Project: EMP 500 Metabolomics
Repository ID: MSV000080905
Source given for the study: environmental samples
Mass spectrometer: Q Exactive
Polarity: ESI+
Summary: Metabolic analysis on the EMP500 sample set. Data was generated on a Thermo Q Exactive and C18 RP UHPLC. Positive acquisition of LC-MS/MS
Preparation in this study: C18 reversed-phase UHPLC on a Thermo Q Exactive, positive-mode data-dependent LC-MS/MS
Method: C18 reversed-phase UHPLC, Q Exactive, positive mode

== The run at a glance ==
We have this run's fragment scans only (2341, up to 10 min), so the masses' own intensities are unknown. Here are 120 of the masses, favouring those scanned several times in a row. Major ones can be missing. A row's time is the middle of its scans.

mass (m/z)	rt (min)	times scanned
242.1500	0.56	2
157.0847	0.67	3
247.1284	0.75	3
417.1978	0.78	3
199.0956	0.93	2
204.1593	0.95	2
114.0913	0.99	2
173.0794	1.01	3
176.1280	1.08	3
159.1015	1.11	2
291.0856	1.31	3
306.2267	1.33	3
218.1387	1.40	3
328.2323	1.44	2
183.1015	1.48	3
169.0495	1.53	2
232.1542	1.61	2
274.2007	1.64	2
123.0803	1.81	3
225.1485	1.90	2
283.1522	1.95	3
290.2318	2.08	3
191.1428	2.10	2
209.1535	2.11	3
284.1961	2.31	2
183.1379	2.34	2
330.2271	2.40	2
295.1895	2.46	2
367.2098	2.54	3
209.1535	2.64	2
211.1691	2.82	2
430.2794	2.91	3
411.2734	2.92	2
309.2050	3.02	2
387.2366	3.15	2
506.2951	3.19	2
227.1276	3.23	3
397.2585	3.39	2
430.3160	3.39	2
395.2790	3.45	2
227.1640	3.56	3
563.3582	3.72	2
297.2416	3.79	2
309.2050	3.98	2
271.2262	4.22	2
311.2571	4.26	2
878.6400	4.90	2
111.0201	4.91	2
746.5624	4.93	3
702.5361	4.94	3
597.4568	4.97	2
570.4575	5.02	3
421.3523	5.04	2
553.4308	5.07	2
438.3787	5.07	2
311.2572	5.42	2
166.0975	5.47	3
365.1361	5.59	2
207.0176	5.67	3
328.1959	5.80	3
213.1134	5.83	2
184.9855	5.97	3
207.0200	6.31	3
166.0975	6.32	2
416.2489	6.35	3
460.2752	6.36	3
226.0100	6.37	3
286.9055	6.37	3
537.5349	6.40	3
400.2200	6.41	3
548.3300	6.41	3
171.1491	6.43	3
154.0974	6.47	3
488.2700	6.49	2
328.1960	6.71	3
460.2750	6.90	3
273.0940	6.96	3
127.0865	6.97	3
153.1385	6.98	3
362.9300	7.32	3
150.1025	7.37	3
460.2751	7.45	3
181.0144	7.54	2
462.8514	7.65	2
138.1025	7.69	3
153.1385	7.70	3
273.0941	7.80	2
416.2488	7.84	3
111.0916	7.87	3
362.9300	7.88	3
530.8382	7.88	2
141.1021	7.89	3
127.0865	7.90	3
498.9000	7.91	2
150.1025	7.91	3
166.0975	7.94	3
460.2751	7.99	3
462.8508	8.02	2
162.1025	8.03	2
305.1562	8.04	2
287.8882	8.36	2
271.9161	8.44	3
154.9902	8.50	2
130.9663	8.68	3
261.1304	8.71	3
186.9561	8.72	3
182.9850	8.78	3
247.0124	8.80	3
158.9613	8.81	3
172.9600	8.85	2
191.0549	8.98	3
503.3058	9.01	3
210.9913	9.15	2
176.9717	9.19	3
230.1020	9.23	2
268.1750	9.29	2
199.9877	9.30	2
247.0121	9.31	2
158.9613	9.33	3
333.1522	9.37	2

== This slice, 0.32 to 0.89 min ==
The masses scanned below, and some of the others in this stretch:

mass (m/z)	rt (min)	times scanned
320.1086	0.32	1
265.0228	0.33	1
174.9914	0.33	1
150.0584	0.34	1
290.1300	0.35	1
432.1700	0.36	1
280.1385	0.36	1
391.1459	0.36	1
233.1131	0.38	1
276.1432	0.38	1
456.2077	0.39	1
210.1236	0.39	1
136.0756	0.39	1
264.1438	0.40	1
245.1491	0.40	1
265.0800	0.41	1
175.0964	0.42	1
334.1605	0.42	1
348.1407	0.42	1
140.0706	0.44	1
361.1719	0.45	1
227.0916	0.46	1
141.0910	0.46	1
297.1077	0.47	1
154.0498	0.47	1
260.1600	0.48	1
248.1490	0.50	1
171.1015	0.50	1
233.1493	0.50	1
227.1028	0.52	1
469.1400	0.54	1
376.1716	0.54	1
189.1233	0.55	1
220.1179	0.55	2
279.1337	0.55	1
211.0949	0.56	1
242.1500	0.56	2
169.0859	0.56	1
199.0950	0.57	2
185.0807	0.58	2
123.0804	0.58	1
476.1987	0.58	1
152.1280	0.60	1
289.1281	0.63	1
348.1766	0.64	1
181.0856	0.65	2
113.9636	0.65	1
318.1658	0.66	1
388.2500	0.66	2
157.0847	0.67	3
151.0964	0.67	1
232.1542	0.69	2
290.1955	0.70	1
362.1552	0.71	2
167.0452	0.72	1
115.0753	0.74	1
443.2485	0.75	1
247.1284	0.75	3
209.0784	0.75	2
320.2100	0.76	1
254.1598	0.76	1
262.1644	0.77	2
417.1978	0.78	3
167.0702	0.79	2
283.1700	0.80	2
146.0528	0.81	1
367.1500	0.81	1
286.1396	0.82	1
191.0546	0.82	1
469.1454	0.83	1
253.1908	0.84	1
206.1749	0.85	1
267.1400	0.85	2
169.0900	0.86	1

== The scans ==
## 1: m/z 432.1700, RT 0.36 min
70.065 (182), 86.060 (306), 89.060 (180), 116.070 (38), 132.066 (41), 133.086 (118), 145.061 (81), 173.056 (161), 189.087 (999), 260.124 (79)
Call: Likely formula C16H25N5O9 ([M+H]+, ion C16H26N5O9+).
Peaks: 70.065 C4H8N+; 86.060 C4H8NO+; 89.060 C4H9O2+; 132.066 C5H10NO3+; 133.086 C6H13O3+; 145.061 C5H9N2O3+; 173.056 C6H9N2O4+; 189.087 C7H13N2O4+; 260.124 C10H18N3O5+

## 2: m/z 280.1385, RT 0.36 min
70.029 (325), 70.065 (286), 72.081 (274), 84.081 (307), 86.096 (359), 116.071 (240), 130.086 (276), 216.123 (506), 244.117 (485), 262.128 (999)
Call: Likely formula C11H21NO7 ([M+H]+, ion C11H22NO7+).
Chance of each structure for C11H21NO7 [M+H]+: CC(C)C(NCC(=O)C(O)C(O)C(O)CO)C(=O)O, p=21%; CC(C)C(NC(C=O)C(O)C(O)C(O)CO)C(=O)O, p=11%; N-(1-Deoxy-1-fructosyl)valine, CC(C)C(NCC1(O)OC(CO)C(O)C1O)C(=O)O, p=6%; N-(1-deoxy-fructopyranos-1-yl)-valine betaine, CC(C)C(NCC1(O)OCC(O)C(O)C1O)C(=O)O, p=5%; CC(C)C(N)C(=O)OCC(=O)C(O)C(O)C(O)CO, p=3%; other, p=54%
Peaks: 70.029 C3H4NO+; 70.065 C4H8N+; 72.081 C4H10N+; 84.081 C5H10N+; 86.096 C5H12N+; 116.071 C5H10NO2+; 130.086 C6H12NO2+; 216.123 C10H18NO4+ loss of CH2O2 + H2O; 244.117 C11H18NO5+ loss of 2 H2O; 262.128 C11H20NO6+ loss of H2O

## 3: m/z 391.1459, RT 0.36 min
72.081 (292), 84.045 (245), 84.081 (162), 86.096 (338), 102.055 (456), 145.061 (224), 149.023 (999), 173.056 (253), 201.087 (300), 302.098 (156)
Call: Likely formula C14H22N4O9 ([M+H]+, ion C14H23N4O9+).
Chance of each structure for C14H22N4O9 [M+H]+: CC(NC(=O)C(CCC(=O)O)NC(=O)CNC(=O)C(N)CC(=O)O)C(=O)O, p=28%; CC(NC(=O)C(CCC(=O)O)NC(=O)C(CC(=O)O)NC(=O)CN)C(=O)O (in silico), p=5%; other, p=67%
Peaks: 72.081 C4H10N+; 84.045 C4H6NO+; 84.081 C5H10N+; 86.096 C5H12N+; 102.055 C4H8NO2+; 145.061 C5H9N2O3+; 149.023 C8H5O3+; 173.056 C6H9N2O4+; 201.087 C8H13N2O4+; 302.098 C11H16N3O7+ loss of C3H7NO2

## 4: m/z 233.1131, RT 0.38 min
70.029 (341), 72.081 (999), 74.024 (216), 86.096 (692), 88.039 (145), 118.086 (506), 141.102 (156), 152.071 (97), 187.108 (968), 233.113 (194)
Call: Likely formula C9H16N2O5 ([M+H]+, ion C9H17N2O5+).
Chance of each structure for C9H16N2O5 [M+H]+: CC(C)C(NC(=O)CC(N)C(=O)O)C(=O)O, p=46%; Aspartyl-Valine, CC(C)C(NC(=O)C(N)CC(=O)O)C(=O)O, p=17%; other, p=37%
Peaks: 70.029 C3H4NO+; 72.081 C4H10N+; 74.024 C2H4NO2+; 86.096 C5H12N+; 88.039 C3H6NO2+; 118.086 C5H12NO2+; 141.102 C7H13N2O+ loss of C2H4O4; 152.071 C8H10NO2+; 187.108 C8H15N2O3+ loss of CH2O2; 233.113 C9H17N2O5+ precursor

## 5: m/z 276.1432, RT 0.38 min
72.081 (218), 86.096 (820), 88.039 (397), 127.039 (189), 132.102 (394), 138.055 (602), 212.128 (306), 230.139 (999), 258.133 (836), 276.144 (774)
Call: Composition C12H22NO6+; not identified further. This scan alone may not settle the call.
Peaks: 72.081 C4H10N+; 86.096 C5H12N+; 88.039 C3H6NO2+; 127.039 C6H7O3+; 132.102 C6H14NO2+; 138.055 C7H8NO2+; 212.128 C11H18NO3+ loss of CH2O2 + H2O; 230.139 C11H20NO4+ loss of CH2O2; 258.133 C12H20NO5+ loss of H2O; 276.144 C12H22NO6+ precursor

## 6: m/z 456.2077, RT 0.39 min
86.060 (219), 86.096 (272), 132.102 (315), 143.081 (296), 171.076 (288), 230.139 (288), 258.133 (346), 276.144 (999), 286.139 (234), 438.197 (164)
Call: Likely formula C18H33NO12 ([M+H]+, ion C18H34NO12+).
Chance of each structure for C18H33NO12 [M+H]+: CC(C)CC(NCC1(O)OCC(O)C(OC2OC(CO)C(O)C(O)C2O)C1O)C(=O)O, p=22%; CC(C)CC(NCC1(O)OC(CO)C(OC2OC(CO)C(O)C(O)C2O)C1O)C(=O)O, p=13%; other, p=65%
Peaks: 86.060 C4H8NO+; 86.096 C5H12N+; 132.102 C6H14NO2+; 230.139 C11H20NO4+; 258.133 C12H20NO5+; 276.144 C12H22NO6+; 438.197 C18H32NO11+ loss of H2O

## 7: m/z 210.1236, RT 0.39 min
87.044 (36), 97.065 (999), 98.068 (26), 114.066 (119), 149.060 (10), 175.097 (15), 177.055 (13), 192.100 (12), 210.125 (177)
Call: Likely formula C10H15N3O2 ([M+H]+, ion C10H16N3O2+).
Peaks: 97.065 C6H9O+; 114.066 C4H8N3O+ loss of C6H8O; 210.125 C10H16N3O2+ precursor

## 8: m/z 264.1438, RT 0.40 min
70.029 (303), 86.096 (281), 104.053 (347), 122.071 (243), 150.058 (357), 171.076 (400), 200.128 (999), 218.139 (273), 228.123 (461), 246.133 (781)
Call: Likely formula C11H21NO6 ([M+H]+, ion C11H22NO6+). Likely class: Carboxylic acids and derivatives.
Chance of each structure for C11H21NO6 [M+H]+: CC(C)CC(NCC(=O)C(O)C(O)CO)C(=O)O, p=19%; CC(C)CC(NCC1(O)OCC(O)C1O)C(=O)O (in silico), p=6%; other, p=75%
Peaks: 70.029 C3H4NO+; 86.096 C5H12N+; 200.128 C10H18NO3+ loss of CH2O2 + H2O; 218.139 C10H20NO4+ loss of CH2O2; 228.123 C11H18NO4+ loss of 2 H2O; 246.133 C11H20NO5+ loss of H2O

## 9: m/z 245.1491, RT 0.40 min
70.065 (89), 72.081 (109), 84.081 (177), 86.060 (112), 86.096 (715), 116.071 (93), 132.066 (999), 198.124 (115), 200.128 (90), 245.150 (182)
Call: Likely formula C11H20N2O4 ([M+H]+, ion C11H21N2O4+). Likely class: Carboxylic acids and derivatives.
Chance of each structure for C11H20N2O4 [M+H]+: CC(C)CC(N)C(=O)N1CC(O)CC1C(=O)O, p=13%; isoleucyl-hydroxyproline, CCC(C)C(N)C(=O)N1CC(O)CC1C(=O)O, p=4%; other, p=83%
Peaks: 70.065 C4H8N+; 72.081 C4H10N+; 84.081 C5H10N+; 86.060 C4H8NO+; 86.096 C5H12N+; 116.071 C5H10NO2+; 132.066 C5H10NO3+; 200.128 C10H18NO3+ loss of CH3NO; 245.150 C11H21N2O4+ precursor

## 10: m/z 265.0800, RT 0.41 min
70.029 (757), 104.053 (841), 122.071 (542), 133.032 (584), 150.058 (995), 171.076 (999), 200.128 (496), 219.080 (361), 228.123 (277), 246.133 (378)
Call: Small ions: 171.076 C7H11N2O3+, 122.071 C6H8N3+, 70.029 C3H4NO+. Formula: undetermined. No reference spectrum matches.

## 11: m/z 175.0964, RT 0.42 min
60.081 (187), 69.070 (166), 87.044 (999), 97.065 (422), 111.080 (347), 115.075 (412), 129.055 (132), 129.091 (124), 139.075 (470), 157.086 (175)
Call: Likely formula C8H14O4 ([M+H]+, ion C8H15O4+).
Peaks: 69.070 C5H9+; 87.044 C4H7O2+ loss of C4H8O2; 97.065 C6H9O+ loss of C2H6O3; 111.080 C7H11O+ loss of CH2O2 + H2O; 115.075 C6H11O2+ loss of C2H4O2; 129.055 C6H9O3+ loss of C2H6O; 129.091 C7H13O2+ loss of CH2O2; 139.075 C8H11O2+ loss of 2 H2O; 157.086 C8H13O3+ loss of H2O

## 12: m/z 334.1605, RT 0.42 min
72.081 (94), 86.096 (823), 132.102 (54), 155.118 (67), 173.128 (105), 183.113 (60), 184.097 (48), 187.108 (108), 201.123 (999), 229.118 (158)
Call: Likely formula C13H23N3O7 ([M+H]+, ion C13H24N3O7+).
Peaks: 72.081 C4H10N+; 86.096 C5H12N+; 132.102 C6H14NO2+; 155.118 C8H15N2O+; 173.128 C8H17N2O2+; 183.113 C9H15N2O2+; 184.097 C9H14NO3+; 187.108 C8H15N2O3+; 201.123 C9H17N2O3+; 229.118 C10H17N2O4+

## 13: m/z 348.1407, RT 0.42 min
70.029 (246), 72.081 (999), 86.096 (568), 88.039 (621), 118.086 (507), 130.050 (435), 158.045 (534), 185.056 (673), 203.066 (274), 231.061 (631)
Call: Likely formula C13H21N3O8 ([M+H]+, ion C13H22N3O8+).
Chance of each structure for C13H21N3O8 [M+H]+: Asp-Asp-Val, CC(C)C(NC(=O)C(CC(=O)O)NC(=O)C(N)CC(=O)O)C(=O)O, p=47%; other, p=53%
Peaks: 70.029 C3H4NO+; 72.081 C4H10N+; 86.096 C5H12N+; 88.039 C3H6NO2+; 118.086 C5H12NO2+; 130.050 C5H8NO3+; 158.045 C6H8NO4+; 185.056 C7H9N2O4+; 203.066 C7H11N2O5+; 231.061 C8H11N2O6+

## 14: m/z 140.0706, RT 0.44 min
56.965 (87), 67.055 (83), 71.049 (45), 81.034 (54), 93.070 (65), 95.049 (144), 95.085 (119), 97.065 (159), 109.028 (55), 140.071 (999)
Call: Composition C7H10NO2+; not identified further.
Chance of each structure for C7H9NO2 [M+H]+: Rolziracetam, O=C1CCC2CCC(=O)N12, p=8%; 2-(methylamino)benzene-1,4-diol, CNc1cc(O)ccc1O, p=4%; other, p=88%
Peaks: 67.055 C5H7+ loss of C2H3NO2; 71.049 C4H7O+ loss of C3H3NO; 81.034 C5H5O+ loss of C2H5NO; 95.049 C6H7O+ loss of CH3NO; 97.065 C6H9O+ loss of HNCO; 109.028 C6H5O2+ loss of CH5N; 140.071 C7H10NO2+ precursor

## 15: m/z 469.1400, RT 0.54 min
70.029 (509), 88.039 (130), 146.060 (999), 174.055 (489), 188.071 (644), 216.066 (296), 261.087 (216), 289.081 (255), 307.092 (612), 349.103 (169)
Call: Small ions: 88.039 C3H6NO2+, 70.029 C3H4NO+. Formula: undetermined. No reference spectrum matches.

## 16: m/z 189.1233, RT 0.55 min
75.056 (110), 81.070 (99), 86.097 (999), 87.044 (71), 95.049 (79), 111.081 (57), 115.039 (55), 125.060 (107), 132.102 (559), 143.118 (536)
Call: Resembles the [M+H]+ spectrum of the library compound (CCC(=O)NC(CC(C)C)C(=O)O, m/z 188.1281); the precursor differs by +N -CH. So [M+H]+ of C8H16N2O3. The scaffold is a hypothesis.
Peaks: 81.070 C6H9+; 86.097 C5H12N+; 95.049 C6H7O+; 111.081 C7H11O+ loss of CH6N2O2; 115.039 C5H7O3+ loss of C3H10N2; 125.060 C7H9O2+; 132.102 C6H14NO2+ loss of C2H3NO; 143.118 C7H15N2O+ loss of CH2O2

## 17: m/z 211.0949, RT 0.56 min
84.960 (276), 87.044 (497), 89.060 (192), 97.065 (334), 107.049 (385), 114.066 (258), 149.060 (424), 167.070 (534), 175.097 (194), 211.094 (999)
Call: Small ions: 107.049 C7H7O+, 89.060 C4H9O2+, 87.044 C4H7O2+. Formula: undetermined. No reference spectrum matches.

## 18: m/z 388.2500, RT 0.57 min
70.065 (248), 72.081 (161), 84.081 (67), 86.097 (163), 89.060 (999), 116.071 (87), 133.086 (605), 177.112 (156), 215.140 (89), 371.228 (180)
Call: Small ions: 133.086 C6H13O3+, 116.071 C5H10NO2+, 89.060 C4H9O2+, 86.097 C5H12N+, 84.081 C5H10N+, 72.081 C4H10N+, 70.065 C4H8N+. Tentative formulas, best first: C20H38NO4S+, score 0.18. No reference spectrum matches.

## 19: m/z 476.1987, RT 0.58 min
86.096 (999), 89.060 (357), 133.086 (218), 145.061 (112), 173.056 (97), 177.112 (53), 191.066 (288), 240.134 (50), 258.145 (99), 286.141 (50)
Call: Likely formula C18H29N5O10 ([M+H]+, ion C18H30N5O10+). Likely class: Polypeptides.
Peaks: 86.096 C5H12N+; 89.060 C4H9O2+; 133.086 C6H13O3+; 145.061 C5H9N2O3+; 173.056 C6H9N2O4+; 177.112 C8H17O4+; 191.066 C6H11N2O5+; 240.134 C11H18N3O3+; 258.145 C11H20N3O4+; 286.141 C12H20N3O5+

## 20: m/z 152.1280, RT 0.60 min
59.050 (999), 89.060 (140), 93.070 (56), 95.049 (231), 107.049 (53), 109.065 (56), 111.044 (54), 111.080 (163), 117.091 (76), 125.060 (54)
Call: Likely formula C6H14O3 ([M+NH4]+, ion C6H18NO3+). Likely class: Organooxygen compounds.
Chance of each structure for C6H14O3 [M+NH4]+: poly(propylene glycol) macromolecule, CC(O)COC(C)CO, p=11%; 1,1'-oxydi-2-propanol, CC(O)COCC(C)O, p=7%; other, p=82%
Peaks: 59.050 C3H7O+; 89.060 C4H9O2+; 117.091 C6H13O2+ loss of H2O + NH3

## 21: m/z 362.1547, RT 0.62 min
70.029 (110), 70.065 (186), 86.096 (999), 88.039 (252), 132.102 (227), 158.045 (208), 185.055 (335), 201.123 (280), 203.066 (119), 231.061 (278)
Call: Likely formula C14H23N3O8 ([M+H]+, ion C14H24N3O8+).
Chance of each structure for C14H23N3O8 [M+H]+: Asp-Asp-Leu, CC(C)CC(NC(=O)C(CC(=O)O)NC(=O)C(N)CC(=O)O)C(=O)O, p=7%; Asp-Asp-Ile, CCC(C)C(NC(=O)C(CC(=O)O)NC(=O)C(N)CC(=O)O)C(=O)O, p=4%; other, p=89%
Peaks: 70.029 C3H4NO+; 70.065 C4H8N+; 86.096 C5H12N+; 88.039 C3H6NO2+; 132.102 C6H14NO2+; 158.045 C6H8NO4+; 185.055 C7H9N2O4+; 201.123 C9H17N2O3+; 203.066 C7H11N2O5+; 231.061 C8H11N2O6+

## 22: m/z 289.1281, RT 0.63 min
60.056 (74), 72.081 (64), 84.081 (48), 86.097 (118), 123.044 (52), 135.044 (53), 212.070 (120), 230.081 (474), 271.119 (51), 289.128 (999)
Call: Tentative composition C14H17N4O3+. This scan alone may not settle the call.
Peaks: 72.081 C4H10N+; 84.081 C5H10N+; 86.097 C5H12N+; 123.044 C7H7O2+; 135.044 C8H7O2+; 212.070 C13H10NO2+ loss of CH7N3O; 230.081 C13H12NO3+ loss of CH5N3; 271.119 C14H15N4O2+ loss of H2O; 289.128 C14H17N4O3+ precursor

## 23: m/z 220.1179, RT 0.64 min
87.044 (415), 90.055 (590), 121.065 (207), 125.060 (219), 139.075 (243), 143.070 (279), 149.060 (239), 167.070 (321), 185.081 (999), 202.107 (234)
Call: Likely formula C9H17NO5 ([M+H]+, ion C9H18NO5+).
Chance of each structure for C9H17NO5 [M+H]+: pantothenic acid, CC(C)(CO)C(O)C(=O)NCCC(=O)O, p=28%; other, p=72%
Peaks: 87.044 C4H7O2+; 90.055 C3H8NO2+; 121.065 C8H9O+; 125.060 C7H9O2+; 139.075 C8H11O2+; 143.070 C7H11O3+ loss of C2H7NO2; 149.060 C9H9O2+; 167.070 C9H11O3+ loss of 2 H2O + NH3; 185.081 C9H13O4+ loss of H2O + NH3; 202.107 C9H16NO4+ loss of H2O

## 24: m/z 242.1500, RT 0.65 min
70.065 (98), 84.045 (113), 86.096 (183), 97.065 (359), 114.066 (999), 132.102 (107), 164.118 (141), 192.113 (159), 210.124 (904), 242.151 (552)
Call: Best formula C11H19N3O3 as [M+H]+; not identified further.
Peaks: 70.065 C4H8N+; 84.045 C4H6NO+; 86.096 C5H12N+; 97.065 C6H9O+; 114.066 C4H8N3O+; 132.102 C6H14NO2+; 164.118 C9H14N3+ loss of C2H6O3; 192.113 C10H14N3O+; 210.124 C10H16N3O2+ loss of CH4O; 242.151 C11H20N3O3+ precursor

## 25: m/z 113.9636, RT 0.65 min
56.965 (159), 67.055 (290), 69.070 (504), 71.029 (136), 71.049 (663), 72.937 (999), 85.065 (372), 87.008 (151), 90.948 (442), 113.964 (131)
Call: Probably not a sample metabolite as such: iron adduct ion, FeC2H4NO+. This scan alone may not settle the call.

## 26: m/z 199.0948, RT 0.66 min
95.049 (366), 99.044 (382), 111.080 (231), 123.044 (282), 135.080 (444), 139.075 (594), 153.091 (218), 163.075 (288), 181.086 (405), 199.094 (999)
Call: Formula: undetermined. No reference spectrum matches.

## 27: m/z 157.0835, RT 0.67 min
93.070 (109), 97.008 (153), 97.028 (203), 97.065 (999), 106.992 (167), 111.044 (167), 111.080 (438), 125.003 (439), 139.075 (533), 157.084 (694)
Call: Tentative composition C6H14NaO3+. This scan alone may not settle the call.

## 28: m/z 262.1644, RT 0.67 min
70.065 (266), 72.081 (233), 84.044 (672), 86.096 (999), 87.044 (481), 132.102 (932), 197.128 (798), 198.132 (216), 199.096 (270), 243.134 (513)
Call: Composition C12H24NO5+; not identified further. This scan alone may not settle the call.
Peaks: 87.044 C4H7O2+; 199.096 C10H15O4+

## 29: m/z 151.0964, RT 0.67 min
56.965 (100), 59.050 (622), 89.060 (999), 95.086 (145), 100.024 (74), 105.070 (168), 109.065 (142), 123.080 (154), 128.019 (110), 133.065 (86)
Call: Likely formula C6H14O4 ([M+H]+, ion C6H15O4+).
Peaks: 59.050 C3H7O+ loss of C3H8O3; 89.060 C4H9O2+ loss of C2H6O2

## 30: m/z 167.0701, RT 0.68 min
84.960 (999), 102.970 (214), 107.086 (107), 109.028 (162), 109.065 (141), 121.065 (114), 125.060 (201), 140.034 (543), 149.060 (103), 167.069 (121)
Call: Likely formula C9H10O3 ([M+H]+, ion C9H11O3+). Much of the strong signal is not assigned to this ion.

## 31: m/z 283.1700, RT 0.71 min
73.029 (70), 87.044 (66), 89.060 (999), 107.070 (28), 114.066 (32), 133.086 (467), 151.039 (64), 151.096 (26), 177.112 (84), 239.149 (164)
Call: Small ions: 133.086 C6H13O3+, 89.060 C4H9O2+, 87.044 C4H7O2+, 73.029 C3H5O2+. Formula: undetermined. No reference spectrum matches.

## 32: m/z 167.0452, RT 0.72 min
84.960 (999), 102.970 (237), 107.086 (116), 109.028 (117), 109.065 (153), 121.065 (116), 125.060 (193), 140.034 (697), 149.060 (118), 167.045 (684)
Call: Likely formula C7H6N2O3 ([M+H]+, ion C7H7N2O3+). Much of the strong signal is not assigned to this ion.

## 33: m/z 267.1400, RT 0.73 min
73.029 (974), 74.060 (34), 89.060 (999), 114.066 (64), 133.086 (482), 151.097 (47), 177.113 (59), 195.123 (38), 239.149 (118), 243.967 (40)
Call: Small ions: 89.060 C4H9O2+, 73.029 C3H5O2+. Formula: undetermined. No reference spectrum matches.

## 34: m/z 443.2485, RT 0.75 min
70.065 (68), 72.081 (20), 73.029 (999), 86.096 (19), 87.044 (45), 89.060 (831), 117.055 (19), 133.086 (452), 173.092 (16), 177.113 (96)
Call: Likely formula C19H38O11 ([M+H]+, ion C19H39O11+).
Chance of each structure for C19H38O11 [M+H]+: O=COCCOCCOCCOCCOCCOCCOCCOCCOCCO (in silico), p=17%; O=C(O)CCOCCOCCOCCOCCOCCOCCOCCOCCO, p=5%; other, p=78%
Peaks: 73.029 C3H5O2+; 87.044 C4H7O2+; 89.060 C4H9O2+; 133.086 C6H13O3+; 177.113 C8H17O4+

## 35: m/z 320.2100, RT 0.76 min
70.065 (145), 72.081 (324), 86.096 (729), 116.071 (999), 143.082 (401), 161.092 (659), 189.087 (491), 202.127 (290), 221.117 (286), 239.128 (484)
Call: Small ions: 116.071 C5H10NO2+, 86.096 C5H12N+, 72.081 C4H10N+, 70.065 C4H8N+. Formula: undetermined. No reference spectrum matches.

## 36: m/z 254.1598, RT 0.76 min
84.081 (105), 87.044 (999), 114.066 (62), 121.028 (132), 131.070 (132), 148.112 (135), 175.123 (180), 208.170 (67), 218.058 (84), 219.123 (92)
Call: Tentative composition C10H24NO6+.
Peaks: 87.044 C4H7O2+; 121.028 C7H5O2+; 131.070 C6H11O3+; 219.123 C10H19O5+ loss of H2O + NH3

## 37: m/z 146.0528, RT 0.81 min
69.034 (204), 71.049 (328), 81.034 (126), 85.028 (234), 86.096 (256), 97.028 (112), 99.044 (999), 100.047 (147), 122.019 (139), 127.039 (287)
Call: Small ions: 71.049 C4H7O+, 69.034 C4H5O+. Formula: undetermined. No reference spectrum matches.

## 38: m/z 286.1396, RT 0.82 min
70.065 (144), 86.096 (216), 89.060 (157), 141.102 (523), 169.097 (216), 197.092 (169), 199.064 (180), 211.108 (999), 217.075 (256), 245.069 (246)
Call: Likely formula C12H19N3O5 ([M+H]+, ion C12H20N3O5+). Likely class: Carboxylic acids and derivatives.
Peaks: 70.065 C4H8N+; 86.096 C5H12N+; 89.060 C4H9O2+; 141.102 C7H13N2O+; 169.097 C8H13N2O2+; 197.092 C9H13N2O3+ loss of C3H7NO2; 211.108 C10H15N2O3+ loss of C2H5NO2

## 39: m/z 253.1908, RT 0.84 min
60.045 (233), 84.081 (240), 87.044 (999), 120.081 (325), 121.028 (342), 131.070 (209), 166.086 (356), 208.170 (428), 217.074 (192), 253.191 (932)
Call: Precursor loses CH3NO to 208.170. Small ions: 120.081 C8H10N+, 87.044 C4H7O2+, 84.081 C5H10N+, 60.045 C2H6NO+. Tentative formulas, best first: C14H25N2O2+, score 0.40. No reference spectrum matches.

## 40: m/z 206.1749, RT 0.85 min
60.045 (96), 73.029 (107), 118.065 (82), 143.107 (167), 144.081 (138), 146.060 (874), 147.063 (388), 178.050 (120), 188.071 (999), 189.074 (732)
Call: Tentative composition C10H24NO3+. This scan alone may not settle the call. Much of the strong signal is not assigned to this ion.

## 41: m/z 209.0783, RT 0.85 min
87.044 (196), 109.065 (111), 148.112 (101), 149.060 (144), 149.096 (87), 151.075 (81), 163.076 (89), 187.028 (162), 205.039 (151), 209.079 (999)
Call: Small ions: 109.065 C7H9O+, 87.044 C4H7O2+. Formula: undetermined. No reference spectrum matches.

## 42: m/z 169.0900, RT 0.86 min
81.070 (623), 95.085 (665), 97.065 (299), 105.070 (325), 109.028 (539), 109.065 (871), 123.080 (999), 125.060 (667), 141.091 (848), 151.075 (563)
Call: Small ions: 95.085 C7H11+. Formula: undetermined. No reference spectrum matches.

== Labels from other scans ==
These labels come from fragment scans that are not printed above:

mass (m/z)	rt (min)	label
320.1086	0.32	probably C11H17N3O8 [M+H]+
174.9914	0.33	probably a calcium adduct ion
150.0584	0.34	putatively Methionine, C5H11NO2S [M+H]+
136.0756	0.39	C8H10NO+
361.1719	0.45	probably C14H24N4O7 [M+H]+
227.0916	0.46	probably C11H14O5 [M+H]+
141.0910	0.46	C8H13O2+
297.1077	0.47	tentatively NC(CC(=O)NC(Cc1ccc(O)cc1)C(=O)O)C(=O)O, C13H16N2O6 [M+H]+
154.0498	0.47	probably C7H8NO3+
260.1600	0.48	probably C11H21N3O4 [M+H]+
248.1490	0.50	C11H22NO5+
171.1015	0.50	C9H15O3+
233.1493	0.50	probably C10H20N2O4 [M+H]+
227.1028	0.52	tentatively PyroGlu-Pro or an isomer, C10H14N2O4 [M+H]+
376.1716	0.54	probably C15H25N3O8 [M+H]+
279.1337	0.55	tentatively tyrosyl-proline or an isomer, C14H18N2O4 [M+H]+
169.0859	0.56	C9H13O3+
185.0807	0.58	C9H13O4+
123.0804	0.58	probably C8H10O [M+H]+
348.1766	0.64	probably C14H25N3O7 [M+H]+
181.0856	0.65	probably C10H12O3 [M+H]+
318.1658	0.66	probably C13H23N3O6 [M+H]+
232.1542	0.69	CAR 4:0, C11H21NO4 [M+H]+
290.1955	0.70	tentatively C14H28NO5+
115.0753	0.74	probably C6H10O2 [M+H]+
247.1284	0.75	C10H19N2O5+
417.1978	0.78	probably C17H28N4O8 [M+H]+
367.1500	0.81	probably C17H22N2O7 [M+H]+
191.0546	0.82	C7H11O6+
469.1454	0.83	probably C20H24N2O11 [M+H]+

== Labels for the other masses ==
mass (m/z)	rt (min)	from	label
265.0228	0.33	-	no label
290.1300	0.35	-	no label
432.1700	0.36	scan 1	probably C16H25N5O9 [M+H]+
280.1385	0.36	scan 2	probably C11H21NO7 [M+H]+
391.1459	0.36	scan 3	probably C14H22N4O9 [M+H]+
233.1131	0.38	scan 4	probably C9H16N2O5 [M+H]+
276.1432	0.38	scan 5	probably C12H22NO6+
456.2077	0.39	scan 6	probably C18H33NO12 [M+H]+
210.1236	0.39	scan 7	probably C10H15N3O2 [M+H]+
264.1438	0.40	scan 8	probably C11H21NO6 [M+H]+
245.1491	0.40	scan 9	probably C11H20N2O4 [M+H]+
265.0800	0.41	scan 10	no label
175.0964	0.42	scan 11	probably C8H14O4 [M+H]+
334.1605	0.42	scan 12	probably C13H23N3O7 [M+H]+
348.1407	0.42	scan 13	probably C13H21N3O8 [M+H]+
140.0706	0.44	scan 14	C7H10NO2+
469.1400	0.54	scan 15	no label
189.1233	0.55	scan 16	probably C8H16N2O3 [M+H]+
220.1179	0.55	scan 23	probably C9H17NO5 [M+H]+
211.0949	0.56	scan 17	no label
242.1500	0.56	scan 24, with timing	probably [M+H-H2O]+ of the molecule that gives 260.1600 (C11H21N3O4)
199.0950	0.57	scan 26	no label
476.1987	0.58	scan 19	probably C18H29N5O10 [M+H]+
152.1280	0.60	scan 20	probably C6H14O3 [M+NH4]+
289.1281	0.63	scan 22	tentatively C14H17N4O3+
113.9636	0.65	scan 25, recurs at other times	probably an iron adduct ion (perhaps background, or a peak's tail)
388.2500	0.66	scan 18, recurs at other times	no label (perhaps background, or a peak's tail)
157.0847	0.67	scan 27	tentatively C6H14NaO3+
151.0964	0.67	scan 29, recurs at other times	probably C6H14O4 [M+H]+ (perhaps background, or a peak's tail)
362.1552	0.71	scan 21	probably C14H23N3O8 [M+H]+
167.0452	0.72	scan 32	probably C7H6N2O3 [M+H]+ (the spectrum may be mixed)
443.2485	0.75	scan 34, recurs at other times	probably C19H38O11 [M+H]+ (perhaps background, or a peak's tail)
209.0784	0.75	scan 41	no label
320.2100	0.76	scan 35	no label
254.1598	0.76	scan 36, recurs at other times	tentatively C10H24NO6+ (perhaps background, or a peak's tail)
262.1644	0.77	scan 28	probably C12H24NO5+
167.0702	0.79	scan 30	probably C9H10O3 [M+H]+ (the spectrum may be mixed)
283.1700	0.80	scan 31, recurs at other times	no label (perhaps background, or a peak's tail)
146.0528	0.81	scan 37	no label
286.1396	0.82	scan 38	probably C12H19N3O5 [M+H]+
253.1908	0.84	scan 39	no label
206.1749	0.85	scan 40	tentatively C10H24NO3+ (the spectrum may be mixed)
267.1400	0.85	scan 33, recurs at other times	no label (perhaps background, or a peak's tail)
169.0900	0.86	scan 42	no label

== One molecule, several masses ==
- At 0.48 min, 2 masses probably come from one molecule, C11H21N3O4: 260.1600 [M+H]+ and 242.1500 [M+H-H2O]+.